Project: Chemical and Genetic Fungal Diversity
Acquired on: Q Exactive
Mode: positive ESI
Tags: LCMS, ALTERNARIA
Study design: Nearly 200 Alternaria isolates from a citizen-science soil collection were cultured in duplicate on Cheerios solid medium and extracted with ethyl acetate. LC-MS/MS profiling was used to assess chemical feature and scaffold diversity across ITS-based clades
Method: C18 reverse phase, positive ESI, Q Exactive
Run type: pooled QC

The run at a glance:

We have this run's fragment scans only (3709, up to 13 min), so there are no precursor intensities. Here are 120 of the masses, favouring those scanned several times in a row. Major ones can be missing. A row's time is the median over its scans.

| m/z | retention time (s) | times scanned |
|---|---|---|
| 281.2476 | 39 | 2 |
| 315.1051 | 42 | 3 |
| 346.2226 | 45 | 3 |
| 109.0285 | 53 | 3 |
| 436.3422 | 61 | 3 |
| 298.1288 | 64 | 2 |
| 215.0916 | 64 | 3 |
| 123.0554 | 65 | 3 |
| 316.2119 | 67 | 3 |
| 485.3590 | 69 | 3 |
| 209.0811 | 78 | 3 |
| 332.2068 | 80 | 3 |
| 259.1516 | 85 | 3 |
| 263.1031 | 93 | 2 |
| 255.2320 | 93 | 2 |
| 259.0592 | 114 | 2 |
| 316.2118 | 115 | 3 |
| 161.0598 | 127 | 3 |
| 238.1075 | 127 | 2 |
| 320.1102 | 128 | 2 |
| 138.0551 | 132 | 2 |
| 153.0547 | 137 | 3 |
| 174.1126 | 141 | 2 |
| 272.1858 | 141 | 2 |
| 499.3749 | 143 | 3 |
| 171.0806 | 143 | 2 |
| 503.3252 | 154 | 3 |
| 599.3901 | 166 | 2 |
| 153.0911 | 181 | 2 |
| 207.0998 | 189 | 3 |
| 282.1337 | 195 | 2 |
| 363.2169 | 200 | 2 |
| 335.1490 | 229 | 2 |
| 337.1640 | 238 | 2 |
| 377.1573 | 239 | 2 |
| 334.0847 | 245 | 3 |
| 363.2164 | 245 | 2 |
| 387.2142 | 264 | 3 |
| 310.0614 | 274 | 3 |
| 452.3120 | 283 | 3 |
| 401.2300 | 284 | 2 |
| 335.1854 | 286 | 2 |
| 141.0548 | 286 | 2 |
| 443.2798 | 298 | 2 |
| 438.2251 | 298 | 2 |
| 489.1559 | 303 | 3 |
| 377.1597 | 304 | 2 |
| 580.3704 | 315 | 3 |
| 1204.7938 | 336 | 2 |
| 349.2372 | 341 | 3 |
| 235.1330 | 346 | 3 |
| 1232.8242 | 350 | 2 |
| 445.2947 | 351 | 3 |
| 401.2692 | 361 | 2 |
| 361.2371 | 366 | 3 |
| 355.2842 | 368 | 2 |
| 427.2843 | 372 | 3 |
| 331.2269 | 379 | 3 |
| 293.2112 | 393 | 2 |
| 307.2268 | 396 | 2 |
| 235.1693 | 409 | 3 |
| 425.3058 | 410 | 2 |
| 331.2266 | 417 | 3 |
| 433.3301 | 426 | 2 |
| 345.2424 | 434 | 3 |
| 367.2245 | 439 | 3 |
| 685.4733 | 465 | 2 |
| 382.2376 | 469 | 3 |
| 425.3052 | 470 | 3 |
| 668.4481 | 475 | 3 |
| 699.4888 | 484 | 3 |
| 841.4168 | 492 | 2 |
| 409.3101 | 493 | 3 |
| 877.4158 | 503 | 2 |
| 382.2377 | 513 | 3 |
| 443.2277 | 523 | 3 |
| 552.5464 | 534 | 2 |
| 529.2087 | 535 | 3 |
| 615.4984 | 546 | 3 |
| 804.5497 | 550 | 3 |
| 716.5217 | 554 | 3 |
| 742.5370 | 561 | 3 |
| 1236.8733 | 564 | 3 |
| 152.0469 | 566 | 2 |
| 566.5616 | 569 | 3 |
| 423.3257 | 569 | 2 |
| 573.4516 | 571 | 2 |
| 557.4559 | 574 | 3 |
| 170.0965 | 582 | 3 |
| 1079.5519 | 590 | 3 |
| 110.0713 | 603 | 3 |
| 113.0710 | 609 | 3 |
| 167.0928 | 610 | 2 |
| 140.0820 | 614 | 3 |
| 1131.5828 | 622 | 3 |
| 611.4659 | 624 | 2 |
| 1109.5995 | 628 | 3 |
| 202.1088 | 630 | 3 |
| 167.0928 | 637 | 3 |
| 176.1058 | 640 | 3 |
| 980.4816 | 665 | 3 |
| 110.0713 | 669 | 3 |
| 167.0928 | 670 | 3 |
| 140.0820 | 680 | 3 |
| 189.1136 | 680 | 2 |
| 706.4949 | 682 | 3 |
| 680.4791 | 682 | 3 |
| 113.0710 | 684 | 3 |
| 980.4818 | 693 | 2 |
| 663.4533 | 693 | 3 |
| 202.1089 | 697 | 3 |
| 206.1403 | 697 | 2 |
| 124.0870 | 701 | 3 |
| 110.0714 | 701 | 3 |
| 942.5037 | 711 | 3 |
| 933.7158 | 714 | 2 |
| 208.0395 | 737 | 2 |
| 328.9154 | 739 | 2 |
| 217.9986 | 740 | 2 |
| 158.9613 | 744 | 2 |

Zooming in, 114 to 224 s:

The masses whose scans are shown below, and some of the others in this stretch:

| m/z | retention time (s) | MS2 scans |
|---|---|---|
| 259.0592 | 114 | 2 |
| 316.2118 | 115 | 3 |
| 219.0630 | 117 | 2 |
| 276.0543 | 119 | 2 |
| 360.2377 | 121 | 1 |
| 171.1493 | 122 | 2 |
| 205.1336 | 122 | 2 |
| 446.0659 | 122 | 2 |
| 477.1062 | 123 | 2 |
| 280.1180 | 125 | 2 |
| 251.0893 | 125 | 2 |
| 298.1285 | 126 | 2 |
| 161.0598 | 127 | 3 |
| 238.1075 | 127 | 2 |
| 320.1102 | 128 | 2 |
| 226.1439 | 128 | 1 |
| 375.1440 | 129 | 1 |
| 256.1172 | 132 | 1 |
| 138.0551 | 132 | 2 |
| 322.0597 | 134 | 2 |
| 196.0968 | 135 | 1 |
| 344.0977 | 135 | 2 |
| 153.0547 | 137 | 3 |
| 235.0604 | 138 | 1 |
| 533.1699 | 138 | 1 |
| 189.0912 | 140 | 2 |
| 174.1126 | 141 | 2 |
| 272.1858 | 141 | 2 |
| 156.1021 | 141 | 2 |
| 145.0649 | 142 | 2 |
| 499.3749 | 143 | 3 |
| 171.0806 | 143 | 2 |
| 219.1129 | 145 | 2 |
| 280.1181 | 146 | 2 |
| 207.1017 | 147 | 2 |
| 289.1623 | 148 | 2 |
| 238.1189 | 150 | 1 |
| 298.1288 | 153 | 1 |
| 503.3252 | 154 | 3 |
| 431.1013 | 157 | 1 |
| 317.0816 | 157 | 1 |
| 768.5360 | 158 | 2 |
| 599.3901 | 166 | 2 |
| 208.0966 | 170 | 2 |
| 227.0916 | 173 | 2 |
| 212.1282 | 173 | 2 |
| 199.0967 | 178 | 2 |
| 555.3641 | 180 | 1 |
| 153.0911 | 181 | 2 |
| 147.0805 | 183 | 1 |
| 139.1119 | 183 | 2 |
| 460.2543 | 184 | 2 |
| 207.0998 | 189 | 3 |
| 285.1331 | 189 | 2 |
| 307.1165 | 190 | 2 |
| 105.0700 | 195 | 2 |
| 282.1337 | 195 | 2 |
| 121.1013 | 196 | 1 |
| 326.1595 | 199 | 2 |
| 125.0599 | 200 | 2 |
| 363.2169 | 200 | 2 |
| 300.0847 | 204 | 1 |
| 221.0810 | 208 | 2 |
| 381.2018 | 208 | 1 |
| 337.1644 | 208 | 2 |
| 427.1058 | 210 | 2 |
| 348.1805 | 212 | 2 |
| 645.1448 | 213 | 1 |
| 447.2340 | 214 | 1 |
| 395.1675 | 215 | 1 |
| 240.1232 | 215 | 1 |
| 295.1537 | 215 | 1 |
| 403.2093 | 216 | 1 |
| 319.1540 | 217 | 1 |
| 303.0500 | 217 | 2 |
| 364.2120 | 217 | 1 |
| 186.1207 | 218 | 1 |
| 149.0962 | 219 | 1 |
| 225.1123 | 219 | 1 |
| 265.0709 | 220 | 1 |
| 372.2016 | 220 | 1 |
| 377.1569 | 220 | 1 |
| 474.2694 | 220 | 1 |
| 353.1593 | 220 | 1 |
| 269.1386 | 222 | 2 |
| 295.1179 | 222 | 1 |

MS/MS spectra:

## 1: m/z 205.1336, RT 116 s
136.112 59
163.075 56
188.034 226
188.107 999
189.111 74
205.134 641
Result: Best ion formula, uncertain: C12H17N2O+.
Fragment ions:
m/z 136.112 C9H14N+ (loss of C3H3NO)
m/z 188.107 C12H14NO+ (loss of NH3)
m/z 205.134 C12H17N2O+ precursor

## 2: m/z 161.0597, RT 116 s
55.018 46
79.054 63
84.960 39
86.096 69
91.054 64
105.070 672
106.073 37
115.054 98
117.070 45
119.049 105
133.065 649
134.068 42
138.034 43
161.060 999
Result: Neutral losses: CO to 133.065, C2H2O to 119.049, CH2O2 to 115.054. Small ions: 117.070 C9H9+, 115.054 C9H7+, 105.070 C8H9+, 91.054 C7H7+, 86.096 C5H12N+, 79.054 C6H7+, 55.018 C3H3O+.

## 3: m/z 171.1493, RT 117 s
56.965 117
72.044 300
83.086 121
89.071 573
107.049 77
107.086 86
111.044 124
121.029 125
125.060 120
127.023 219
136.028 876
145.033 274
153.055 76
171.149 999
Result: Best ion formula, uncertain: C9H19N2O+.

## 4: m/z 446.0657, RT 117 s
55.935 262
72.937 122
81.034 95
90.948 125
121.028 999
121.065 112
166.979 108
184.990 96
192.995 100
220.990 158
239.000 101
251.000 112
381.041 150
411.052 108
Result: Candidate ion formulas, none certain: C19H16N3O8S+ 0.65. Under C19H16N3O8S+: fragment formulas: 251.000 C11H7O5S+, 239.000 C10H7O5S+, 192.995 C9H5O3S+, 184.990 C7H5O4S+, 121.065 C8H9O+, 121.028 C7H5O2+, 81.034 C5H5O+.

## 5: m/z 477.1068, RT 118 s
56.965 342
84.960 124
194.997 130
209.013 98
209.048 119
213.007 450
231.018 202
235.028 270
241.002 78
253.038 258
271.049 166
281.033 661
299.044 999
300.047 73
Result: Likely metal adduct ion.

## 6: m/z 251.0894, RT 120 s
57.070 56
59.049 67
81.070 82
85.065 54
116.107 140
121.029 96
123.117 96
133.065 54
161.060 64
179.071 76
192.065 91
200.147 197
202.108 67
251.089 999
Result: Ion C11H16NaO5+, likely [M+Na]+ of C11H16O5; structure open. A better scan would help confirm this.
Fragment ions:
m/z 57.070 C4H9+
m/z 59.049 C3H7O+
m/z 81.070 C6H9+
m/z 85.065 C5H9O+
m/z 121.029 C7H5O2+
m/z 123.117 C9H15+
m/z 133.065 C9H9O+
m/z 161.060 C10H9O2+
m/z 179.071 C10H11O3+
m/z 251.089 C11H16NaO5+ precursor

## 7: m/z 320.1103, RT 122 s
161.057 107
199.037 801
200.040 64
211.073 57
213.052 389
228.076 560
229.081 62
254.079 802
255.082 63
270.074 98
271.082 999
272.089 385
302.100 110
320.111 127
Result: Ion C14H19NNaO6+, likely [M+Na]+ of C14H19NO6; structure open.
Fragment ions:
m/z 161.057 C8H10NaO2+
m/z 199.037 C10H8NaO3+
m/z 211.073 C12H12NaO2+
m/z 213.052 C11H10NaO3+
m/z 228.076 C12H13NaO3+•
m/z 272.089 C13H15NNaO4+ (loss of CH4O2)
m/z 302.100 C14H17NNaO5+ (loss of H2O)
m/z 320.111 C14H19NNaO6+ precursor

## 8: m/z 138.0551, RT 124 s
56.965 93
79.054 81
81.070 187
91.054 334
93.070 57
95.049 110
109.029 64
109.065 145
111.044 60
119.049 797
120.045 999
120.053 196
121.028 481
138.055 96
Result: The ion is C7H8NO2+.

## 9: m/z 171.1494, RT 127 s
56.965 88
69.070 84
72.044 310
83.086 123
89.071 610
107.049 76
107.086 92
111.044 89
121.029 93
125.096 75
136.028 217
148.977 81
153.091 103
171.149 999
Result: Ion C9H19N2O+, likely [M+H]+ of C9H18N2O; structure open.
Fragment ions:
m/z 69.070 C5H9+
m/z 72.044 C3H6NO+ (loss of C6H13N)
m/z 83.086 C6H11+ (loss of C3H8N2O)
m/z 89.071 C3H9N2O+ (loss of C6H10)
m/z 107.086 C8H11+
m/z 125.096 C8H13O+ (loss of CH6N2)
m/z 171.149 C9H19N2O+ precursor

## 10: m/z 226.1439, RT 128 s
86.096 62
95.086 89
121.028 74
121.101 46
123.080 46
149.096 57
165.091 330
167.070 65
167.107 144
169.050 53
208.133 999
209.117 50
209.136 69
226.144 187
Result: Ion C12H20NO3+, likely [M+H]+ of C12H19NO3; structure open.
Fragment ions:
m/z 86.096 C5H12N+
m/z 95.086 C7H11+
m/z 121.028 C7H5O2+
m/z 121.101 C9H13+
m/z 123.080 C8H11O+
m/z 149.096 C10H13O+ (loss of C2H7NO2)
m/z 165.091 C10H13O2+ (loss of C2H7NO)
m/z 167.070 C9H11O3+ (loss of C3H9N)
m/z 167.107 C10H15O2+ (loss of C2H5NO)
m/z 208.133 C12H18NO2+ (loss of H2O)
m/z 209.117 C12H17O3+ (loss of NH3)
m/z 226.144 C12H20NO3+ precursor

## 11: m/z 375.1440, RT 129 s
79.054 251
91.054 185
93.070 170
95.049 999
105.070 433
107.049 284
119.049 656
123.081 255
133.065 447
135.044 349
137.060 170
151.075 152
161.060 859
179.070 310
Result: Best ion formula, uncertain: C20H23O7+.
Fragment ions:
m/z 79.054 C6H7+
m/z 91.054 C7H7+
m/z 93.070 C7H9+
m/z 95.049 C6H7O+
m/z 105.070 C8H9+
m/z 107.049 C7H7O+
m/z 119.049 C8H7O+
m/z 123.081 C8H11O+
m/z 133.065 C9H9O+
m/z 135.044 C8H7O2+
m/z 137.060 C8H9O2+
m/z 151.075 C9H11O2+
m/z 161.060 C10H9O2+
m/z 179.070 C10H11O3+

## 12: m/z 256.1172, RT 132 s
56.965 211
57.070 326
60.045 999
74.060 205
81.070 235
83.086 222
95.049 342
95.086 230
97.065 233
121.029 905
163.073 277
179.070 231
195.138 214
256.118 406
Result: The ion is C12H18NO5+.
Fragment ions:
m/z 57.070 C4H9+
m/z 60.045 C2H6NO+
m/z 74.060 C3H8NO+
m/z 81.070 C6H9+
m/z 83.086 C6H11+
m/z 95.049 C6H7O+
m/z 95.086 C7H11+
m/z 97.065 C6H9O+
m/z 121.029 C7H5O2+
m/z 179.070 C10H11O3+ (loss of C2H7NO2)
m/z 256.118 C12H18NO5+ precursor

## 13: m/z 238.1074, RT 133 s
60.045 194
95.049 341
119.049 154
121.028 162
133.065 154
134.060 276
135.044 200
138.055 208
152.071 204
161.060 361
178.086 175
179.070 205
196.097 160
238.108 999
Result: The ion is C12H16NO4+.
Fragment ions:
m/z 60.045 C2H6NO+
m/z 95.049 C6H7O+
m/z 119.049 C8H7O+
m/z 121.028 C7H5O2+
m/z 133.065 C9H9O+
m/z 134.060 C8H8NO+
m/z 135.044 C8H7O2+
m/z 138.055 C7H8NO2+
m/z 152.071 C8H10NO2+ (loss of C4H6O2)
m/z 161.060 C10H9O2+ (loss of C2H7NO2)
m/z 178.086 C10H12NO2+ (loss of C2H4O2)
m/z 179.070 C10H11O3+ (loss of C2H5NO)
m/z 196.097 C10H14NO3+ (loss of C2H2O)
m/z 238.108 C12H16NO4+ precursor

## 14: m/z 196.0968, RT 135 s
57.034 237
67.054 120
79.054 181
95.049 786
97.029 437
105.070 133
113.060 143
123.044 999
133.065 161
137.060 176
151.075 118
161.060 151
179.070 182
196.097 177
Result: The ion is C10H14NO3+.
Fragment ions:
m/z 57.034 C3H5O+
m/z 67.054 C5H7+
m/z 79.054 C6H7+
m/z 95.049 C6H7O+
m/z 97.029 C5H5O2+ (loss of C5H9NO)
m/z 105.070 C8H9+ (loss of C2H5NO3)
m/z 113.060 C6H9O2+ (loss of C4H5NO)
m/z 123.044 C7H7O2+ (loss of C3H7NO)
m/z 133.065 C9H9O+ (loss of CH5NO2)
m/z 137.060 C8H9O2+ (loss of C2H5NO)
m/z 151.075 C9H11O2+ (loss of CH3NO)
m/z 161.060 C10H9O2+ (loss of H2O + NH3)
m/z 179.070 C10H11O3+ (loss of NH3)
m/z 196.097 C10H14NO3+ precursor

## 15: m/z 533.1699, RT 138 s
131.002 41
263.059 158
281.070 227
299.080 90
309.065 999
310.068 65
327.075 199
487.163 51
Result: Candidate ion formulas, none certain: C24H29N4O8S+ 0.43.

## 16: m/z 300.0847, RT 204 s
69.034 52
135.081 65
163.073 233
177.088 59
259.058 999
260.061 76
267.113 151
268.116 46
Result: Small ions: 135.081 C9H11O+, 69.034 C4H5O+.

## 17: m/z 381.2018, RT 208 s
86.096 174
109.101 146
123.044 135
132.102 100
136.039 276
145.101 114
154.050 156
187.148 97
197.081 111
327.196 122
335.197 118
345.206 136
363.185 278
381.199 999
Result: Neutral losses: CH2O2 to 335.197. Small ions: 154.050 C7H8NO3+, 145.101 C11H13+, 132.102 C6H14NO2+, 123.044 C7H7O2+, 109.101 C8H13+, 86.096 C5H12N+. Often a marker: 86.096 (leucine or isoleucine immonium); isomers are possible.

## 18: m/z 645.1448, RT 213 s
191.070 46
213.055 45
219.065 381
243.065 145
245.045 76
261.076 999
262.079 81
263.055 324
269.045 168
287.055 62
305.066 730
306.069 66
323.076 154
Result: The ion is C30H29O16+.
Fragment ions:
m/z 191.070 C11H11O3+
m/z 213.055 C13H9O3+
m/z 219.065 C12H11O4+
m/z 243.065 C14H11O4+
m/z 245.045 C13H9O5+
m/z 261.076 C14H13O5+
m/z 263.055 C13H11O6+
m/z 269.045 C15H9O5+
m/z 287.055 C15H11O6+
m/z 305.066 C15H13O7+
m/z 323.076 C15H15O8+

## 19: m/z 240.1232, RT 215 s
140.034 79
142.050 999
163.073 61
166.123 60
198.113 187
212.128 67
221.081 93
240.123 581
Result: Ion C12H18NO4+, likely [M+H]+ of C12H17NO4; structure open.
Candidates for C12H17NO4 [M+H]+, with the chance of each:
Dihydroisoflavipucine, Cc1cc2c(c(=O)[nH]1)OC(C(O)CC(C)C)O2 0.11
other 0.89
Fragment ions:
m/z 140.034 C6H6NO3+
m/z 142.050 C6H8NO3+ (loss of C6H10O)
m/z 166.123 C10H16NO+ (loss of C2H2O3)
m/z 198.113 C10H16NO3+ (loss of C2H2O)
m/z 212.128 C11H18NO3+ (loss of CO)
m/z 240.123 C12H18NO4+ precursor

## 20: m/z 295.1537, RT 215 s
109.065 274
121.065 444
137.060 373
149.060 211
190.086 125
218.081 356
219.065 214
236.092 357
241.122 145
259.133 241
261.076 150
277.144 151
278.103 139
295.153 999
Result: The ion is C16H23O5+. This ion alone may not settle the call.
Fragment ions:
m/z 109.065 C7H9O+
m/z 121.065 C8H9O+
m/z 137.060 C8H9O2+
m/z 149.060 C9H9O2+
m/z 241.122 C16H17O2+ (loss of 3 H2O)
m/z 259.133 C16H19O3+ (loss of 2 H2O)
m/z 277.144 C16H21O4+ (loss of H2O)
m/z 295.153 C16H23O5+ precursor

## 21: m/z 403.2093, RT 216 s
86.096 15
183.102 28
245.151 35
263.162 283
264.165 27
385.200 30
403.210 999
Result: Ion C21H32NaO6+, likely [M+Na]+ of C21H32O6; structure open.
Fragment ions:
m/z 183.102 C10H15O3+
m/z 245.151 C14H22NaO2+
m/z 263.162 C14H24NaO3+
m/z 385.200 C21H30NaO5+ (loss of H2O)
m/z 403.210 C21H32NaO6+ precursor

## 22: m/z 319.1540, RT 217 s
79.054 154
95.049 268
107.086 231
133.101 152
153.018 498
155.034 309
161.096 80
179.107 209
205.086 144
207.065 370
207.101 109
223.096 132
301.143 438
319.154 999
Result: The ion is C18H23O5+.
Fragment ions:
m/z 79.054 C6H7+
m/z 95.049 C6H7O+
m/z 107.086 C8H11+
m/z 133.101 C10H13+
m/z 153.018 C7H5O4+
m/z 155.034 C7H7O4+
m/z 161.096 C11H13O+
m/z 179.107 C11H15O2+
m/z 205.086 C12H13O3+
m/z 207.065 C11H11O4+
m/z 207.101 C12H15O3+
m/z 301.143 C18H21O4+ (loss of H2O)
m/z 319.154 C18H23O5+ precursor

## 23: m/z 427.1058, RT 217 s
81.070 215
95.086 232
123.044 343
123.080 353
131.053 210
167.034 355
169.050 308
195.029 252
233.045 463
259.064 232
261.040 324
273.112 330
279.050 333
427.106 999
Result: The ion is C19H23O9S+.
Fragment ions:
m/z 81.070 C6H9+
m/z 95.086 C7H11+
m/z 123.044 C7H7O2+
m/z 123.080 C8H11O+
m/z 131.053 C6H11OS+
m/z 167.034 C8H7O4+
m/z 169.050 C8H9O4+
m/z 195.029 C9H7O5+
m/z 233.045 C12H9O5+
m/z 259.064 C11H15O5S+
m/z 261.040 C13H9O6+
m/z 273.112 C16H17O4+
m/z 279.050 C13H11O7+
m/z 427.106 C19H23O9S+ precursor

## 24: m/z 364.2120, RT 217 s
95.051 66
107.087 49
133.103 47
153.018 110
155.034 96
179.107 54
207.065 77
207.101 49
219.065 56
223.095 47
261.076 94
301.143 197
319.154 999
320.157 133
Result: The ion is C20H30NO5+.
Fragment ions:
m/z 153.018 C7H5O4+
m/z 155.034 C7H7O4+
m/z 179.107 C11H15O2+
m/z 207.065 C11H11O4+
m/z 207.101 C12H15O3+
m/z 219.065 C12H11O4+
m/z 301.143 C18H21O4+
m/z 319.154 C18H23O5+ (loss of C2H7N)

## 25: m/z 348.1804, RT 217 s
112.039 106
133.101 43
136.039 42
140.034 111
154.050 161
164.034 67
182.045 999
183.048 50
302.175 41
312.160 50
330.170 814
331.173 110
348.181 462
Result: Ion C19H26NO5+, likely [M+H]+ of C19H25NO5; structure open.
Fragment ions:
m/z 112.039 C5H6NO2+
m/z 133.101 C10H13+
m/z 136.039 C7H6NO2+
m/z 140.034 C6H6NO3+
m/z 154.050 C7H8NO3+
m/z 164.034 C8H6NO3+
m/z 182.045 C8H8NO4+
m/z 302.175 C18H24NO3+ (loss of CH2O2)
m/z 312.160 C19H22NO3+ (loss of 2 H2O)
m/z 330.170 C19H24NO4+ (loss of H2O)
m/z 348.181 C19H26NO5+ precursor

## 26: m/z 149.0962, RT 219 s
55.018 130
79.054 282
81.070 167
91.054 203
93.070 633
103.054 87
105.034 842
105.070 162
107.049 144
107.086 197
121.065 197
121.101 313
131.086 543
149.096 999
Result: The ion is C10H13O+.
Fragment ions:
m/z 55.018 C3H3O+ (loss of C7H10)
m/z 79.054 C6H7+ (loss of C4H6O)
m/z 81.070 C6H9+ (loss of C4H4O)
m/z 91.054 C7H7+ (loss of C3H6O)
m/z 93.070 C7H9+ (loss of C3H4O)
m/z 103.054 C8H7+ (loss of C2H6O)
m/z 105.034 C7H5O+ (loss of C3H8)
m/z 105.070 C8H9+ (loss of C2H4O)
m/z 107.049 C7H7O+ (loss of C3H6)
m/z 107.086 C8H11+ (loss of C2H2O)
m/z 121.065 C8H9O+ (loss of C2H4)
m/z 121.101 C9H13+ (loss of CO)
m/z 131.086 C10H11+ (loss of H2O)
m/z 149.096 C10H13O+ precursor

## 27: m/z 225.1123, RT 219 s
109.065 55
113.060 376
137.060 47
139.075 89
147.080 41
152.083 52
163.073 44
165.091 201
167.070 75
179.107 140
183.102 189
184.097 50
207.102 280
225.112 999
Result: The ion is C12H17O4+.
Fragment ions:
m/z 109.065 C7H9O+
m/z 113.060 C6H9O2+
m/z 137.060 C8H9O2+ (loss of C4H8O2)
m/z 139.075 C8H11O2+ (loss of C4H6O2)
m/z 147.080 C10H11O+ (loss of C2H6O3)
m/z 152.083 C9H12O2+•
m/z 165.091 C10H13O2+ (loss of C2H4O2)
m/z 167.070 C9H11O3+ (loss of C3H6O)
m/z 179.107 C11H15O2+ (loss of CH2O2)
m/z 183.102 C10H15O3+ (loss of C2H2O)
m/z 207.102 C12H15O3+ (loss of H2O)
m/z 225.112 C12H17O4+ precursor

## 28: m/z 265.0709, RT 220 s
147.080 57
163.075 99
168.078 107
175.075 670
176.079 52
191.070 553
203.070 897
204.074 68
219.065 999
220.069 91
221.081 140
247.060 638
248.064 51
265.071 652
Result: Ion C13H13O6+, likely [M+H]+ of C13H12O6; structure open.
Candidates for C13H12O6 [M+H]+, with the chance of each:
COc1cc(O)c2c(c1)C1OC(=O)CC1(C)OC2=O 0.26
other 0.74
Fragment ions:
m/z 147.080 C10H11O+
m/z 163.075 C10H11O2+
m/z 175.075 C11H11O2+ (loss of C2H2O4)
m/z 191.070 C11H11O3+ (loss of C2H2O3)
m/z 203.070 C12H11O3+ (loss of CH2O3)
m/z 219.065 C12H11O4+ (loss of CH2O2)
m/z 221.081 C12H13O4+ (loss of CO2)
m/z 247.060 C13H11O5+ (loss of H2O)
m/z 265.071 C13H13O6+ precursor

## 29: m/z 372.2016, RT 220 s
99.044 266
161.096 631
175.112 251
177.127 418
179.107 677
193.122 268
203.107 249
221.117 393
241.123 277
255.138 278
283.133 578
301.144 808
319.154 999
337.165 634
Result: Ion C18H30NO7+, likely [M+NH4]+ of C18H26O7; structure open.
Fragment ions:
m/z 99.044 C5H7O2+
m/z 161.096 C11H13O+
m/z 175.112 C12H15O+
m/z 177.127 C12H17O+
m/z 179.107 C11H15O2+
m/z 193.122 C12H17O2+
m/z 203.107 C13H15O2+
m/z 221.117 C13H17O3+
m/z 241.123 C16H17O2+
m/z 255.138 C17H19O2+
m/z 283.133 C18H19O3+
m/z 301.144 C18H21O4+
m/z 319.154 C18H23O5+ (loss of 2 H2O + NH3)
m/z 337.165 C18H25O6+ (loss of H2O + NH3)

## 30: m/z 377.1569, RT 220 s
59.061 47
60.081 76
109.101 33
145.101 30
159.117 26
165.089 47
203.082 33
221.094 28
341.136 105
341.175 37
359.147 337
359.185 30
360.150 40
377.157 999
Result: Elutes with scan 29, and the two masses fit one molecule, C18H26O7, as [M+NH4]+ there and [M+Na]+ here. So this ion is probably C18H26NaO7+.
Fragment ions:
m/z 109.101 C8H13+
m/z 145.101 C11H13+
m/z 159.117 C12H15+
m/z 165.089 C8H14NaO2+
m/z 359.147 C18H24NaO6+ (loss of H2O)
m/z 377.157 C18H26NaO7+ precursor

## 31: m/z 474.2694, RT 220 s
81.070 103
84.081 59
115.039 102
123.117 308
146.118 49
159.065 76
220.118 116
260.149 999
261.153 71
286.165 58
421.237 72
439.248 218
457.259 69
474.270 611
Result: Ion C23H40NO9+, likely [M+H]+ of C23H39NO9; structure open. Likely class: Carboxylic acids and derivatives.
Candidates for C23H39NO9 [M+H]+, with the chance of each:
COC(=O)CCC(=O)OCCOCCN1C(C)(C)CC(OC(=O)CCC(=O)OC)CC1(C)C (in silico) 0.22
other 0.78
Fragment ions:
m/z 81.070 C6H9+
m/z 84.081 C5H10N+
m/z 115.039 C5H7O3+
m/z 123.117 C9H15+
m/z 146.118 C7H16NO2+
m/z 159.065 C7H11O4+
m/z 220.118 C9H18NO5+
m/z 260.149 C12H22NO5+
m/z 286.165 C14H24NO5+
m/z 474.270 C23H40NO9+ precursor

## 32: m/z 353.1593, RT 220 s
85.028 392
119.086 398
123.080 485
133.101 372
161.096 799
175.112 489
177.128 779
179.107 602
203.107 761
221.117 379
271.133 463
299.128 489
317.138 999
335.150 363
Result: Ion C18H25O7+, likely [M+H]+ of C18H24O7; structure open.
Fragment ions:
m/z 85.028 C4H5O2+
m/z 119.086 C9H11+
m/z 123.080 C8H11O+
m/z 133.101 C10H13+
m/z 161.096 C11H13O+
m/z 175.112 C12H15O+
m/z 177.128 C12H17O+
m/z 179.107 C11H15O2+
m/z 203.107 C13H15O2+
m/z 221.117 C13H17O3+
m/z 271.133 C17H19O3+
m/z 299.128 C18H19O4+ (loss of 3 H2O)
m/z 317.138 C18H21O5+ (loss of 2 H2O)
m/z 335.150 C18H23O6+ (loss of H2O)

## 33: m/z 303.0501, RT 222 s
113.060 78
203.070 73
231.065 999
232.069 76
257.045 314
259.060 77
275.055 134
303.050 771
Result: The ion is C15H11O7+.
Fragment ions:
m/z 203.070 C12H11O3+ (loss of C3O4)
m/z 231.065 C13H11O4+ (loss of C2O3)
m/z 257.045 C14H9O5+ (loss of CH2O2)
m/z 259.060 C14H11O5+ (loss of CO2)
m/z 275.055 C14H11O6+ (loss of CO)
m/z 303.050 C15H11O7+ precursor

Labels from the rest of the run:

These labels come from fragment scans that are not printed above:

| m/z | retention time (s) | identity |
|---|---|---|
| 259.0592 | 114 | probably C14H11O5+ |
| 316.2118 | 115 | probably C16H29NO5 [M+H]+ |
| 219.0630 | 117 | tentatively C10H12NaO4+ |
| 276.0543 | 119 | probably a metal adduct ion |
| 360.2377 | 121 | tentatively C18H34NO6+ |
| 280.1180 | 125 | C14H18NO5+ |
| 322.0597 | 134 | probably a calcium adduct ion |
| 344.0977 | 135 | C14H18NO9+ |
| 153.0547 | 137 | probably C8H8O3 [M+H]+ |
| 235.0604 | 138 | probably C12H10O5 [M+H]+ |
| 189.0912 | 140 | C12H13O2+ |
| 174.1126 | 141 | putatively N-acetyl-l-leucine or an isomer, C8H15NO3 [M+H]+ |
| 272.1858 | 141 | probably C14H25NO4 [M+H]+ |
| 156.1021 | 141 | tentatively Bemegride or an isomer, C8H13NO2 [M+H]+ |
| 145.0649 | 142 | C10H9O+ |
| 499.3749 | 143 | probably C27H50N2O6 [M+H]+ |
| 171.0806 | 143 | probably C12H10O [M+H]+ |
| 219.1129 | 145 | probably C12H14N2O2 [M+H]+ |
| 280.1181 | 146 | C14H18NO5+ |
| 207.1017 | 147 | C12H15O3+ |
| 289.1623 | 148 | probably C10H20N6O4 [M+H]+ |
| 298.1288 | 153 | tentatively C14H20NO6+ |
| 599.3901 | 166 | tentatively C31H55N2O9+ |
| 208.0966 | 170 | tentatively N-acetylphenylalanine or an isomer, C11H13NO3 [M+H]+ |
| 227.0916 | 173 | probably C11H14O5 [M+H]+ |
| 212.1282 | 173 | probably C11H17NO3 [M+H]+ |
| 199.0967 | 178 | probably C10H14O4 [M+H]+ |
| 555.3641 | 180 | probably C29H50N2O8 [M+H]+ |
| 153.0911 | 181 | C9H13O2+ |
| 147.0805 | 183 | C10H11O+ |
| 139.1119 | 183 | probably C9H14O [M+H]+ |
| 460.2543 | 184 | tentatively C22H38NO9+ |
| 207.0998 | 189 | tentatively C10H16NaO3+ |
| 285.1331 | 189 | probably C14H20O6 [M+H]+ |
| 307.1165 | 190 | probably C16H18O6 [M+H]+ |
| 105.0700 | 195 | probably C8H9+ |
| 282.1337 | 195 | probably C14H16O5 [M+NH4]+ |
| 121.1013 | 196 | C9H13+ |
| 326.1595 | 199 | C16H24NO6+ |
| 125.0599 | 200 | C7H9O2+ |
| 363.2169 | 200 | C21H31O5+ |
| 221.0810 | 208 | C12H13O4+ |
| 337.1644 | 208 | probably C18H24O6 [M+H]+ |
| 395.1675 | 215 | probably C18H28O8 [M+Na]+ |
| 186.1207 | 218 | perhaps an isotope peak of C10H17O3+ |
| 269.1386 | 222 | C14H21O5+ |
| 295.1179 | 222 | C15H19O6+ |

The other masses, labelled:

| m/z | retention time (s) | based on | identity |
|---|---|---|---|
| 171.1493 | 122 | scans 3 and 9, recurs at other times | probably C9H18N2O [M+H]+ (perhaps background, or a peak's tail) |
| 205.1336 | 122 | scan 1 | tentatively C12H17N2O+ |
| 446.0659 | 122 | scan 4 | unknown |
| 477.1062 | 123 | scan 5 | probably a metal adduct ion |
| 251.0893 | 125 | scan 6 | probably C11H16O5 [M+Na]+ |
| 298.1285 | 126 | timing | probably [M+H]+ of the molecule that gives 320.1102 (C14H19NO6) |
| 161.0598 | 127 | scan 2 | unknown |
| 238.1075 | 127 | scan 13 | C12H16NO4+ |
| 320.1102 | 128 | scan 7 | probably C14H19NO6 [M+Na]+ |
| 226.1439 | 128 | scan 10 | probably C12H19NO3 [M+H]+ |
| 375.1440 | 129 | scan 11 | tentatively C20H23O7+ |
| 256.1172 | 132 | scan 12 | C12H18NO5+ |
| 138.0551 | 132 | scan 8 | probably C7H8NO2+ |
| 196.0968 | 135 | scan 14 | C10H14NO3+ |
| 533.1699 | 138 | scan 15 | unknown |
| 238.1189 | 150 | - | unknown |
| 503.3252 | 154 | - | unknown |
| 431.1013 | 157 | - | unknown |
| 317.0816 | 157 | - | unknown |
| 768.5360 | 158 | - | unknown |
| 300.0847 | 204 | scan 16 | unknown |
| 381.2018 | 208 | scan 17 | unknown |
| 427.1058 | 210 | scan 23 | C19H23O9S+ |
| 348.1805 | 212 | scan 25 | probably C19H25NO5 [M+H]+ |
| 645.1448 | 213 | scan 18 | C30H29O16+ |
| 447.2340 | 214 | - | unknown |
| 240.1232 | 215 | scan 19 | probably C12H17NO4 [M+H]+ |
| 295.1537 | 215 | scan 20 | probably C16H23O5+ |
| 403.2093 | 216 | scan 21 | probably C21H32O6 [M+Na]+ |
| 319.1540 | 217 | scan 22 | C18H23O5+ |
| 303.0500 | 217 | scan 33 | C15H11O7+ |
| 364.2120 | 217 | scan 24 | C20H30NO5+ |
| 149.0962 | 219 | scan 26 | C10H13O+ |
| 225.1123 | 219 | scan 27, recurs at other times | C12H17O4+ (perhaps background, or a peak's tail) |
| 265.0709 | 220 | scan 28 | probably C13H12O6 [M+H]+ |
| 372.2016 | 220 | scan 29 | probably C18H26O7 [M+NH4]+ |
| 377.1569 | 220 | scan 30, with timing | probably [M+Na]+ of the molecule that gives 372.2016 (C18H26O7) |
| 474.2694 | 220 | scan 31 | probably C23H39NO9 [M+H]+ |
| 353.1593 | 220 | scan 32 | probably C18H24O7 [M+H]+ |

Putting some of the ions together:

- At 128 s, 2 masses probably come from one molecule, C14H19NO6: 320.1102 [M+Na]+ and 298.1285 [M+H]+.
- At 220 s, 2 masses probably come from one molecule, C18H26O7: 372.2016 [M+NH4]+ and 377.1569 [M+Na]+.